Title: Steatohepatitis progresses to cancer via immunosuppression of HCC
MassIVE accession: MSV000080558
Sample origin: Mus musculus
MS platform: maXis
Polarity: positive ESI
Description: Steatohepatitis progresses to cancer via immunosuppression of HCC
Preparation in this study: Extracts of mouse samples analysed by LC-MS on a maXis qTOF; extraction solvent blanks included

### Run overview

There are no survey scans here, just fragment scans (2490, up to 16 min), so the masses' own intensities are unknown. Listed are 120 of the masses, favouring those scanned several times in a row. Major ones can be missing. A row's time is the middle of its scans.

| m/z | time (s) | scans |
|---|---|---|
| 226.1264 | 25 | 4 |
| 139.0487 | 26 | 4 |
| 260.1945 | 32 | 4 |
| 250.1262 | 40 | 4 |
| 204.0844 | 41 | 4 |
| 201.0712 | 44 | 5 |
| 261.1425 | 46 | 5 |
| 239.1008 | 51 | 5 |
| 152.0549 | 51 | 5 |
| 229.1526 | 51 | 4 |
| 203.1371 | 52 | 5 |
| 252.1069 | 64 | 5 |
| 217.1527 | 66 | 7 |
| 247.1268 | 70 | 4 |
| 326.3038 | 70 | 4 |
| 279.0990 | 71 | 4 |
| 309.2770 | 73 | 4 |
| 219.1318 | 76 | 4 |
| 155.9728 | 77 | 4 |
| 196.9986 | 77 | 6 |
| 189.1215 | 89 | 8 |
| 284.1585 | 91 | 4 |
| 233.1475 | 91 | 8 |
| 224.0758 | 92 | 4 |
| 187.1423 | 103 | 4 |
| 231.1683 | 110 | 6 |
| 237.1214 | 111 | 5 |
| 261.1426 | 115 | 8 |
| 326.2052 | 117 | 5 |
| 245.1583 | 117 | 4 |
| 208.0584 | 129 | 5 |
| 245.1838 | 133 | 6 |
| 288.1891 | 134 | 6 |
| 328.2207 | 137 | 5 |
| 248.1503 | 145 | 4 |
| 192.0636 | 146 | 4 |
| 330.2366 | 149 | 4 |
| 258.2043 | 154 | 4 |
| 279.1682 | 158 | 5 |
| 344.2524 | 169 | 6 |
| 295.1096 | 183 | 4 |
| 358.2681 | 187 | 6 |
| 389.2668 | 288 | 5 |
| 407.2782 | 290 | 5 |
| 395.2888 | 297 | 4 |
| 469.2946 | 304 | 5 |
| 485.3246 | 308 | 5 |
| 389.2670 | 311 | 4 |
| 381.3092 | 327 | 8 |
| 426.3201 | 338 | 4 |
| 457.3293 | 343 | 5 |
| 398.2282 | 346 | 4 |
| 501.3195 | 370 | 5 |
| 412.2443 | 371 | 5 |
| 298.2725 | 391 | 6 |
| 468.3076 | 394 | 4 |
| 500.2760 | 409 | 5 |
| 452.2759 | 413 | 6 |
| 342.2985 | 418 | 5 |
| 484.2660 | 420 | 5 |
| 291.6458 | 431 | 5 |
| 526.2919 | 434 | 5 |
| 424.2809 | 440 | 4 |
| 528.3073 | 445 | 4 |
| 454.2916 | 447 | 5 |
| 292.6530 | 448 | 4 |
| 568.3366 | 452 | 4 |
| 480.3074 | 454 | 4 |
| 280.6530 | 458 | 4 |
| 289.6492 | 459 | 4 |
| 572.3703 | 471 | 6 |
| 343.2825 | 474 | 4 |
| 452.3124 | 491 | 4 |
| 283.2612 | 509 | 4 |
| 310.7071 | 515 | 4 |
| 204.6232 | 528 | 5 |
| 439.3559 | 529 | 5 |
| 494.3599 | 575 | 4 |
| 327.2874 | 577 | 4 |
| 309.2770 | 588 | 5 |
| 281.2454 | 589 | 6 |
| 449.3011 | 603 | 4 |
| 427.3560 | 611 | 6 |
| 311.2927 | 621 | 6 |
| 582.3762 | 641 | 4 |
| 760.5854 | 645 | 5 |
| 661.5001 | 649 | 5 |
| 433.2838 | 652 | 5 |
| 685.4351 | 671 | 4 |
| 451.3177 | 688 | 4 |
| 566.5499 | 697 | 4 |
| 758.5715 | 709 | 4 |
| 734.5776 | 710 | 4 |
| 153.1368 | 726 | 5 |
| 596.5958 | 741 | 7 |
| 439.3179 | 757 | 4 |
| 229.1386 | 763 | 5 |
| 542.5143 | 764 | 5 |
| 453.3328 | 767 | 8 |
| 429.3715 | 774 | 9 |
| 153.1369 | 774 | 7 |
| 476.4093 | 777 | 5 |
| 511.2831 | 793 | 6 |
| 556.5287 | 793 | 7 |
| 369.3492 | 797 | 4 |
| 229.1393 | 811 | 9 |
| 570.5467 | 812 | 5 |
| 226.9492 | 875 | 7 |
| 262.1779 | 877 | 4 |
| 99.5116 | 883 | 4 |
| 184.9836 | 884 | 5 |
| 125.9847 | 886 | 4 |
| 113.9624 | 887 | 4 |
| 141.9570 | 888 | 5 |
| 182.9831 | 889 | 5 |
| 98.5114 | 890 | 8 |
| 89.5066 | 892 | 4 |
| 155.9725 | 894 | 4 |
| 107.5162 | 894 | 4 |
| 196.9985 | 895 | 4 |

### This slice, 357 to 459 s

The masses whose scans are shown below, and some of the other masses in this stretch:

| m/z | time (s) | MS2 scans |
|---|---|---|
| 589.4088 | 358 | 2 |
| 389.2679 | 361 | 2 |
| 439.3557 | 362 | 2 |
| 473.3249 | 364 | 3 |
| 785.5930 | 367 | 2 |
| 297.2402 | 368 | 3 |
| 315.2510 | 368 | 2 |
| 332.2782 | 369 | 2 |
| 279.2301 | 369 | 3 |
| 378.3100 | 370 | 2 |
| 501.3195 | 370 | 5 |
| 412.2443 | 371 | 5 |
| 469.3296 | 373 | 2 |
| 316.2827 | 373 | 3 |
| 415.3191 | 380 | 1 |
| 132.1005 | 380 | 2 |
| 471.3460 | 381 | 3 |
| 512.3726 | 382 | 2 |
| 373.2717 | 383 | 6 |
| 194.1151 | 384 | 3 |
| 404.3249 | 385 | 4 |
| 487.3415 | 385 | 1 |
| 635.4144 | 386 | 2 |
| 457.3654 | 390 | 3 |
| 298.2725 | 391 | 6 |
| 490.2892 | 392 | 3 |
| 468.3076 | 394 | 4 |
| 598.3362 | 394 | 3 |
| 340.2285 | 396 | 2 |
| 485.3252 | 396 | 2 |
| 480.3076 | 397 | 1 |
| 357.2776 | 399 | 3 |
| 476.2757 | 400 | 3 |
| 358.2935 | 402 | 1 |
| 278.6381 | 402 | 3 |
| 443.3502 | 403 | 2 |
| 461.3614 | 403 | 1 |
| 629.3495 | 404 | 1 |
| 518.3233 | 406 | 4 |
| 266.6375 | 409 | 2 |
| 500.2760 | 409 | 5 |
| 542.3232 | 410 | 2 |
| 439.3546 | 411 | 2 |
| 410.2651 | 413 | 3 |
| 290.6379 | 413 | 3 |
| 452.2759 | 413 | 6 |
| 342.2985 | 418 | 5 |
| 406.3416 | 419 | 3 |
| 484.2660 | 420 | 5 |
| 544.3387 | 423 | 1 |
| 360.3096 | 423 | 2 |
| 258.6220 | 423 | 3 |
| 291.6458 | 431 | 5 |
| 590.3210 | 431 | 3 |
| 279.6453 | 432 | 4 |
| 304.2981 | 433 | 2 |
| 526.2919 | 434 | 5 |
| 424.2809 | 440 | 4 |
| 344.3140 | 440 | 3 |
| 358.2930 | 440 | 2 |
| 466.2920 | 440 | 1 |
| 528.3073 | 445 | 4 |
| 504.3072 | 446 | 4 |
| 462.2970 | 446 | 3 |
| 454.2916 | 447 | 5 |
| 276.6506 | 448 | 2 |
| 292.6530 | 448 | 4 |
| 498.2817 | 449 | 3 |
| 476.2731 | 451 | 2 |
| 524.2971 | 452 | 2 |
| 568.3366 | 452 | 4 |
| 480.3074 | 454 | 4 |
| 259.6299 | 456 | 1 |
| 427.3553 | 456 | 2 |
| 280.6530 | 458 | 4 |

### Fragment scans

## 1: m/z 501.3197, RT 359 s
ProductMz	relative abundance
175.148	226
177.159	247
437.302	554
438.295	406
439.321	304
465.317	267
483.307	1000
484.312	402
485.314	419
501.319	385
The ion is C30H45O6+.

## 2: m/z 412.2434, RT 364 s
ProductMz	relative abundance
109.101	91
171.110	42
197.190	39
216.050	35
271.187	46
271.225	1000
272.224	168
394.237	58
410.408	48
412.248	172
Lipid: LPE 13:0 (C18H38NO7P, [M+H]+). Branching and the place of the chain on the backbone are not determined.
Peak formulas, by exact mass: 271.225 C16H31O3+ | 271.187 C15H27O4+ | 109.101 C8H13+

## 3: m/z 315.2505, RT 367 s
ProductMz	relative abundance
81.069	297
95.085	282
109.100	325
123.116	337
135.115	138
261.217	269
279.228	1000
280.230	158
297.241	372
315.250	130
The ion is C18H35O4+.
Peak formulas, by exact mass: 315.250 C18H35O4+ precursor | 297.241 C18H33O3+ | 279.228 C18H31O2+ | 261.217 C18H29O+ | 135.115 C10H15+ | 123.116 C9H15+ | 109.100 C8H13+ | 95.085 C7H11+ | 81.069 C6H9+

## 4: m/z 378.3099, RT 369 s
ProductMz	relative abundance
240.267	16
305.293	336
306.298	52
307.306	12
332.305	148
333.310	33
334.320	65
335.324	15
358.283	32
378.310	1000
Ion C22H40N3O2+, likely [M+H]+ of C22H39N3O2; structure open. Likely class: Carboxylic acids and derivatives.
Peak formulas, by exact mass: 378.310 C22H40N3O2+ precursor | 334.320 C21H40N3+ | 332.305 C21H38N3+ | 305.293 C20H37N2+ | 240.267 C16H34N+
Possible structures for C22H39N3O2 [M+H]+ (probability): CCCCCCCCCCCCCCCC1NC(C(=O)O)Cc2[nH]cnc21 (in silico) 0.19 | other 0.81

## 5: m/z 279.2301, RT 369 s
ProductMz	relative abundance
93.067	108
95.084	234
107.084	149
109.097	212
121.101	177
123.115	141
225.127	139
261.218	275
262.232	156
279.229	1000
The ion is C18H31O2+.

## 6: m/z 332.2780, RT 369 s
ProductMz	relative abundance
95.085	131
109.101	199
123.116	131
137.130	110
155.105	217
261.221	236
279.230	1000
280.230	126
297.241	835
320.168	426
Ion C18H38NO4+, likely [M+NH4]+ of C18H34O4; structure open.
Peak formulas, by exact mass: 297.241 C18H33O3+ | 279.230 C18H31O2+ | 261.221 C18H29O+ | 155.105 C9H15O2+ | 137.130 C10H17+ | 123.116 C9H15+ | 109.101 C8H13+ | 95.085 C7H11+

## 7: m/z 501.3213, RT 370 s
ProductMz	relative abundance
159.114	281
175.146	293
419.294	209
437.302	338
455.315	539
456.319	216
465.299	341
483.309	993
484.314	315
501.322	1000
Precursor loses H2O to 483.309, 2 H2O to 465.299, CH2O2 to 455.315, CH2O2 + H2O to 437.302. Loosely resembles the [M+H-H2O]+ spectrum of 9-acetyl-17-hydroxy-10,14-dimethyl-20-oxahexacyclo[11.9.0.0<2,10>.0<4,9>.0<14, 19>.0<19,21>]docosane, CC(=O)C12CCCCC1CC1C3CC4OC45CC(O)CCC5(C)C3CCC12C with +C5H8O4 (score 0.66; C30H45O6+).

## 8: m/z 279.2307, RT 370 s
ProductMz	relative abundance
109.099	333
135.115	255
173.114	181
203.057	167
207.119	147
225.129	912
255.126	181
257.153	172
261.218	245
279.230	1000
The ion is C18H31O2+. Much of the strong signal is not assigned to this ion.

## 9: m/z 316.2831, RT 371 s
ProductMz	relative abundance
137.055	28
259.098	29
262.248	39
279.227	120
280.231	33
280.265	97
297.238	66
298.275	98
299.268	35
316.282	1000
The ion is C18H38NO3+. A better scan would help confirm this.

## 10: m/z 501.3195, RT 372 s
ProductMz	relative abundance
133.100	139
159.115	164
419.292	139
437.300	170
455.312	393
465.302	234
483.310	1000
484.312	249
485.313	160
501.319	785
The ion is C30H45O6+.

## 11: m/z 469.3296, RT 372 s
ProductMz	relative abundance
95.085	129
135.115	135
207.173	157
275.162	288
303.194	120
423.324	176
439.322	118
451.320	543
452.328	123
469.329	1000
The ion is C30H45O4+.
Peak formulas, by exact mass: 469.329 C30H45O4+ precursor | 452.328 C30H44O3+• | 451.320 C30H43O3+ | 423.324 C29H43O2+ | 303.194 C19H27O3+ | 275.162 C17H23O3+ | 207.173 C14H23O+ | 135.115 C10H15+ | 95.085 C7H11+

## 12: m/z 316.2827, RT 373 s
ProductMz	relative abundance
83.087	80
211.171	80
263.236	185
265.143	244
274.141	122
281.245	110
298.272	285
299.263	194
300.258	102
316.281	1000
Ion formula probably C18H38NO3+.

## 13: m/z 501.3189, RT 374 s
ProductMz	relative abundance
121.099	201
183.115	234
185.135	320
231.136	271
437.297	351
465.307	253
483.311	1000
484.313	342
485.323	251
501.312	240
The ion is C30H45O6+. A better scan would help confirm this.

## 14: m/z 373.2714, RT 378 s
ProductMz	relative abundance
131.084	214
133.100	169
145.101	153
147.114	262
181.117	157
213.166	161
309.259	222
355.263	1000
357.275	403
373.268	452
Ion formula probably C24H37O3+.

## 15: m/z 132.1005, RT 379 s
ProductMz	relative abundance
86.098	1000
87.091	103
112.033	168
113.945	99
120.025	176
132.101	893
Ion formula probably C6H14NO2+.

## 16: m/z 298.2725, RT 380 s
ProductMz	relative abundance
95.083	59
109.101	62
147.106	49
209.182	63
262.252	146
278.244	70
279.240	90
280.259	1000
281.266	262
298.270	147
The ion is C18H36NO2+. A better scan would help confirm this.
Peak formulas, by exact mass: 298.270 C18H36NO2+ precursor | 280.259 C18H34NO+ | 262.252 C18H32N+ | 109.101 C8H13+

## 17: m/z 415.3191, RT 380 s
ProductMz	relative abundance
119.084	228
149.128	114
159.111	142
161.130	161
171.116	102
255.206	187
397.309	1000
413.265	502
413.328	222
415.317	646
The ion is C27H43O3+.
Peak formulas, by exact mass: 415.317 C27H43O3+ precursor | 397.309 C27H41O2+ | 171.116 C13H15+ | 161.130 C12H17+ | 119.084 C9H11+

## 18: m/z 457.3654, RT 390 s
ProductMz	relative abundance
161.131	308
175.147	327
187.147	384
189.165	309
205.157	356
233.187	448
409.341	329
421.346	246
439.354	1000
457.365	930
The ion is C30H49O3+.
Peak formulas, by exact mass: 457.365 C30H49O3+ precursor | 439.354 C30H47O2+ | 409.341 C29H45O+ | 233.187 C16H25O+ | 205.157 C14H21O+ | 187.147 C14H19+ | 175.147 C13H19+ | 161.131 C12H17+

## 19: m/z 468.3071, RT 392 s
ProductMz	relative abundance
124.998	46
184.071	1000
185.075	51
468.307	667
The ion is C22H47NO7P+. Likely class: Glycerophospholipids.
Peak formulas, by exact mass: 468.307 C22H47NO7P+ precursor | 184.071 C5H15NO4P+ | 124.998 C2H6O4P+

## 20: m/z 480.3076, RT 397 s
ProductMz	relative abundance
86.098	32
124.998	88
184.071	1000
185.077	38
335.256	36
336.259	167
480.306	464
Lipid: LPC 15:1 (C23H46NO7P, [M+H]+).
Peak formulas, by exact mass: 480.306 C23H47NO7P+ precursor | 184.071 C5H15NO4P+ | 124.998 C2H6O4P+

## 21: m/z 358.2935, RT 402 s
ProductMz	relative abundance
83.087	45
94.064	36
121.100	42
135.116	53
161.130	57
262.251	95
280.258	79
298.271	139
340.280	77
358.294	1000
The ion is C20H40NO4+.
Peak formulas, by exact mass: 358.294 C20H40NO4+ precursor | 340.280 C20H38NO3+ | 298.271 C18H36NO2+ | 262.251 C18H32N+ | 161.130 C12H17+ | 135.116 C10H15+ | 121.100 C9H13+ | 94.064 C6H8N+

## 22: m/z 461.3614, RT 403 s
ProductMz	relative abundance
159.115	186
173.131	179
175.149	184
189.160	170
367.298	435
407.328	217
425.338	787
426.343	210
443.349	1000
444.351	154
Ion C29H49O4+, likely [M+H]+ of C29H48O4; structure open.
Peak formulas, by exact mass: 443.349 C29H47O3+ | 425.338 C29H45O2+ | 407.328 C29H43O+ | 367.298 C26H39O+ | 173.131 C13H17+ | 159.115 C12H15+

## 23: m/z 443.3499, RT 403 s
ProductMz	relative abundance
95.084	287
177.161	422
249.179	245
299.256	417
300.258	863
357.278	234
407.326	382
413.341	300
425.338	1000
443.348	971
Elutes with scan 22, and the two masses fit one molecule, C29H48O4, as [M+H]+ there and [M+H-H2O]+ here. That would make the ion C29H47O3+.
Peak formulas, by exact mass: 443.348 C29H47O3+ precursor | 425.338 C29H45O2+ | 413.341 C28H45O2+ | 407.326 C29H43O+ | 357.278 C24H37O2+ | 299.256 C18H35O3+ | 95.084 C7H11+

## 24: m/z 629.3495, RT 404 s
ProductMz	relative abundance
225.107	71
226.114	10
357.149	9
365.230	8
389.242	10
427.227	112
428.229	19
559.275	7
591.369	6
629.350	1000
Ion formula probably C30H54NaO12+.
Peak formulas, by exact mass: 629.350 C30H54NaO12+ precursor | 365.230 C21H33O5+ | 357.149 C15H26NaO8+ | 225.107 C10H18NaO4+

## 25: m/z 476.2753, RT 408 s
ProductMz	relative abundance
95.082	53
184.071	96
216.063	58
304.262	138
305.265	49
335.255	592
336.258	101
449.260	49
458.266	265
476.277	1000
The ion is C23H43NO7P+. Likely class: Glycerophospholipids.
Peak formulas, by exact mass: 476.277 C23H43NO7P+ precursor | 458.266 C23H41NO6P+ | 449.260 C22H42O7P+ | 335.255 C21H35O3+ | 304.262 C20H34NO+ | 216.063 C12H10NO3+ | 184.071 C5H15NO4P+

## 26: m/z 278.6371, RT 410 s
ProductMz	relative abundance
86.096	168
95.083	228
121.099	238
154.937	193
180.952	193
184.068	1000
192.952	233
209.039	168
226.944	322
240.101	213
Unassigned.

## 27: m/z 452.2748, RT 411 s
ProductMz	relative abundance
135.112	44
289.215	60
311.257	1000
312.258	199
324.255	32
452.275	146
Level 3: LPE 16:1 | C21H42NO7P | [M+H]+.
Peak formulas, by exact mass: 452.275 C21H43NO7P+ precursor | 311.257 C19H35O3+ | 289.215 C19H29O2+

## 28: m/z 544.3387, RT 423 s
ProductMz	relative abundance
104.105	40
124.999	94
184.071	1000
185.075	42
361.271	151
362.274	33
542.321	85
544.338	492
lysophosphatidylcholine; LPC 20:4; C28H50NO7P; [M+H]+.
Peak formulas, by exact mass: 544.338 C28H51NO7P+ precursor | 361.271 C23H37O3+ | 184.071 C5H15NO4P+ | 124.999 C2H6O4P+ | 104.105 C5H14NO+

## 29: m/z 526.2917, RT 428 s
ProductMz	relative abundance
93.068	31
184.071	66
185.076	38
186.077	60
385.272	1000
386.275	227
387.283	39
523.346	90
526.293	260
The ion is C27H45NO7P+. Likely class: Glycerophospholipids.
Peak formulas, by exact mass: 526.293 C27H45NO7P+ precursor | 385.272 C25H37O3+ | 184.071 C5H15NO4P+

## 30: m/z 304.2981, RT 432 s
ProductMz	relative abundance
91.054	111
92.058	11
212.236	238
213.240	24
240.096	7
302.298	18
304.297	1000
[M]+ of C21H38N: Benzododecinium, CCCCCCCCCCCC[N+](C)(C)Cc1ccccc1, or an isomer much like it. Likely class: Benzene and substituted derivatives.
Peak formulas, by exact mass: 304.297 C21H38N+ precursor | 212.236 C14H30N+ | 91.054 C7H7+

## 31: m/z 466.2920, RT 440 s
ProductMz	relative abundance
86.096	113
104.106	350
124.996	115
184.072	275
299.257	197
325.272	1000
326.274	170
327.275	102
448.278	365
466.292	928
The ion is C22H45NO7P+. Likely class: Glycerophospholipids.
Peak formulas, by exact mass: 466.292 C22H45NO7P+ precursor | 448.278 C22H43NO6P+ | 325.272 C20H37O3+ | 299.257 C18H35O3+ | 184.072 C5H15NO4P+ | 104.106 C5H14NO+ | 86.096 C5H12N+

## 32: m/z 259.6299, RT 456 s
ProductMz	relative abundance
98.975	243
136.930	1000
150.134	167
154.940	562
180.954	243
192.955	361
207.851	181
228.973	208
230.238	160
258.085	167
Likely inorganic or metal-containing ion. A better scan would help confirm this.

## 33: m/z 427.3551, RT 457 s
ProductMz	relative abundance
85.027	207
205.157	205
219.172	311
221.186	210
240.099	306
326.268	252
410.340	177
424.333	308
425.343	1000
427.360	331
Ion formula probably C29H47O2+.

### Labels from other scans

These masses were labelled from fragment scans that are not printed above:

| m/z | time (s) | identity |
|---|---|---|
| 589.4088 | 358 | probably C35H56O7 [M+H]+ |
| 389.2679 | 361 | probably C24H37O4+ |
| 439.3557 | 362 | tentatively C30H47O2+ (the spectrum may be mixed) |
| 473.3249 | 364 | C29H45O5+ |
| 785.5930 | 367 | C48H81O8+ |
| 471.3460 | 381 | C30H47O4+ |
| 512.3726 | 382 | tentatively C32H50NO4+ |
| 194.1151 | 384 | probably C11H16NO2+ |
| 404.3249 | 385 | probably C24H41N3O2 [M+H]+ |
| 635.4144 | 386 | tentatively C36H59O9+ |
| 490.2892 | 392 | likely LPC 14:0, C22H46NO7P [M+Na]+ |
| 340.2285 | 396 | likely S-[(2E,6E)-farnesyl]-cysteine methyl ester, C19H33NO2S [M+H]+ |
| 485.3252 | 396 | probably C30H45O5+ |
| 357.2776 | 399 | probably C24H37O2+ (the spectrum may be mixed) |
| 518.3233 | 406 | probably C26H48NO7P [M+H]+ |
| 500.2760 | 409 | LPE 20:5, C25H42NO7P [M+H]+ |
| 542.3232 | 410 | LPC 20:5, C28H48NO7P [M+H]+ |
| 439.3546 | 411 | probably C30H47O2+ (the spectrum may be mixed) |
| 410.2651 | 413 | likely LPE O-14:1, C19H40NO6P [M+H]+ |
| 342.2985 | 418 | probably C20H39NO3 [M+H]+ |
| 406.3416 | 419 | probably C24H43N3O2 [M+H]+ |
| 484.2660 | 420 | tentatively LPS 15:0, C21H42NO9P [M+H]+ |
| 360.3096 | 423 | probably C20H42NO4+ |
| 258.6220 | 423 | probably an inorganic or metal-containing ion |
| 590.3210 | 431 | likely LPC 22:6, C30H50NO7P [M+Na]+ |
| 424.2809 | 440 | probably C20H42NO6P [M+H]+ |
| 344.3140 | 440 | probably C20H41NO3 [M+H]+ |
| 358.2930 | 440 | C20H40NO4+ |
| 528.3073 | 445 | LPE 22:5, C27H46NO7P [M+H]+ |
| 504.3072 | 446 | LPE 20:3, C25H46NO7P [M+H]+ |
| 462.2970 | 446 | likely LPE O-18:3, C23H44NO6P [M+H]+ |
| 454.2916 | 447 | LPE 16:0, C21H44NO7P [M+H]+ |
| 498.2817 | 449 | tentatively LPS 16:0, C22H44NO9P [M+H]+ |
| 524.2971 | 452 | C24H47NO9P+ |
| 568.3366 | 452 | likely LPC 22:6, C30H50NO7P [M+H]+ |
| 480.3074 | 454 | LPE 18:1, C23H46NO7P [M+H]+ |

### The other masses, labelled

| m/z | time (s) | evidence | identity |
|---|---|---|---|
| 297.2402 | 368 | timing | probably [M+H-H2O]+ of the molecule that gives 332.2782 (C18H34O4) |
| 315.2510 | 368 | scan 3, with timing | probably [M+H]+ of the molecule that gives 332.2782 (C18H34O4) |
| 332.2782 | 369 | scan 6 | probably C18H34O4 [M+NH4]+ |
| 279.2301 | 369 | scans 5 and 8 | probably C18H31O2+ |
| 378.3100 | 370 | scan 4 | probably C22H39N3O2 [M+H]+ |
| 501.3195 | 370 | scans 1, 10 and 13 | probably C30H45O6+ |
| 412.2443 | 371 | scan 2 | LPE 13:0, C18H38NO7P [M+H]+ |
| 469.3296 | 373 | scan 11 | C30H45O4+ |
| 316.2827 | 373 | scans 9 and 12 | probably C18H38NO3+ |
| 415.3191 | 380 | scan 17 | C27H43O3+ |
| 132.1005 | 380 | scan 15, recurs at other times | tentatively C6H14NO2+ (perhaps background, or a peak's tail) |
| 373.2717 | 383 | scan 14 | tentatively C24H37O3+ |
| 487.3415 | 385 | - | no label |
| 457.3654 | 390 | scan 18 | C30H49O3+ |
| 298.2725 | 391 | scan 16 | probably C18H36NO2+ |
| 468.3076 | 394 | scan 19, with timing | probably [M+H]+ of the molecule that gives 490.2892 (likely LPC 14:0) |
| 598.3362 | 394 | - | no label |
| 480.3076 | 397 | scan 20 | LPC 15:1, C23H46NO7P [M+H]+ |
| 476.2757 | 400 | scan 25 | C23H43NO7P+ |
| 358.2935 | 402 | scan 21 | C20H40NO4+ |
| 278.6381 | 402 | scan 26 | no label |
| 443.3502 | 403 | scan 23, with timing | probably [M+H-H2O]+ of the molecule that gives 461.3614 (C29H48O4) |
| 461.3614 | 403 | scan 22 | probably C29H48O4 [M+H]+ |
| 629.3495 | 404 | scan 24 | tentatively C30H54NaO12+ |
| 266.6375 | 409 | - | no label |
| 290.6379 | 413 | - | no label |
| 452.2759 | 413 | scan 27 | LPE 16:1, C21H42NO7P [M+H]+ |
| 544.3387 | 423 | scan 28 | LPC 20:4, C28H50NO7P [M+H]+ |
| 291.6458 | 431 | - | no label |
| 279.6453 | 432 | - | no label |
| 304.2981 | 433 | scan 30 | Benzododecinium or an isomer, C21H38N [M]+, usually a lab contaminant |
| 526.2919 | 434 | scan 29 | C27H45NO7P+ |
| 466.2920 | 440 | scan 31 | C22H45NO7P+ |
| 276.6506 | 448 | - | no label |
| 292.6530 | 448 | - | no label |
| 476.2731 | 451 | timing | probably [M+Na]+ of the molecule that gives 454.2916 (LPE 16:0) |
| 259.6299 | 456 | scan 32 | probably an inorganic or metal-containing ion |
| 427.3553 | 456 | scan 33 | tentatively C29H47O2+ |
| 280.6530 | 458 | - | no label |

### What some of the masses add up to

- At 369 s, 3 masses probably come from one molecule, C18H34O4: 332.2782 [M+NH4]+, 315.2510 [M+H]+ and 297.2402 [M+H-H2O]+.
- At 392 s, 2 masses probably come from one molecule, likely LPC 14:0 (C22H46NO7P): 490.2892 [M+Na]+ and 468.3076 [M+H]+.
- At 403 s, 2 masses probably come from one molecule, C29H48O4: 461.3614 [M+H]+ and 443.3502 [M+H-H2O]+.
- At 447 s, 2 masses probably come from one molecule, LPE 16:0 (C21H44NO7P): 454.2916 [M+H]+ and 476.2731 [M+Na]+.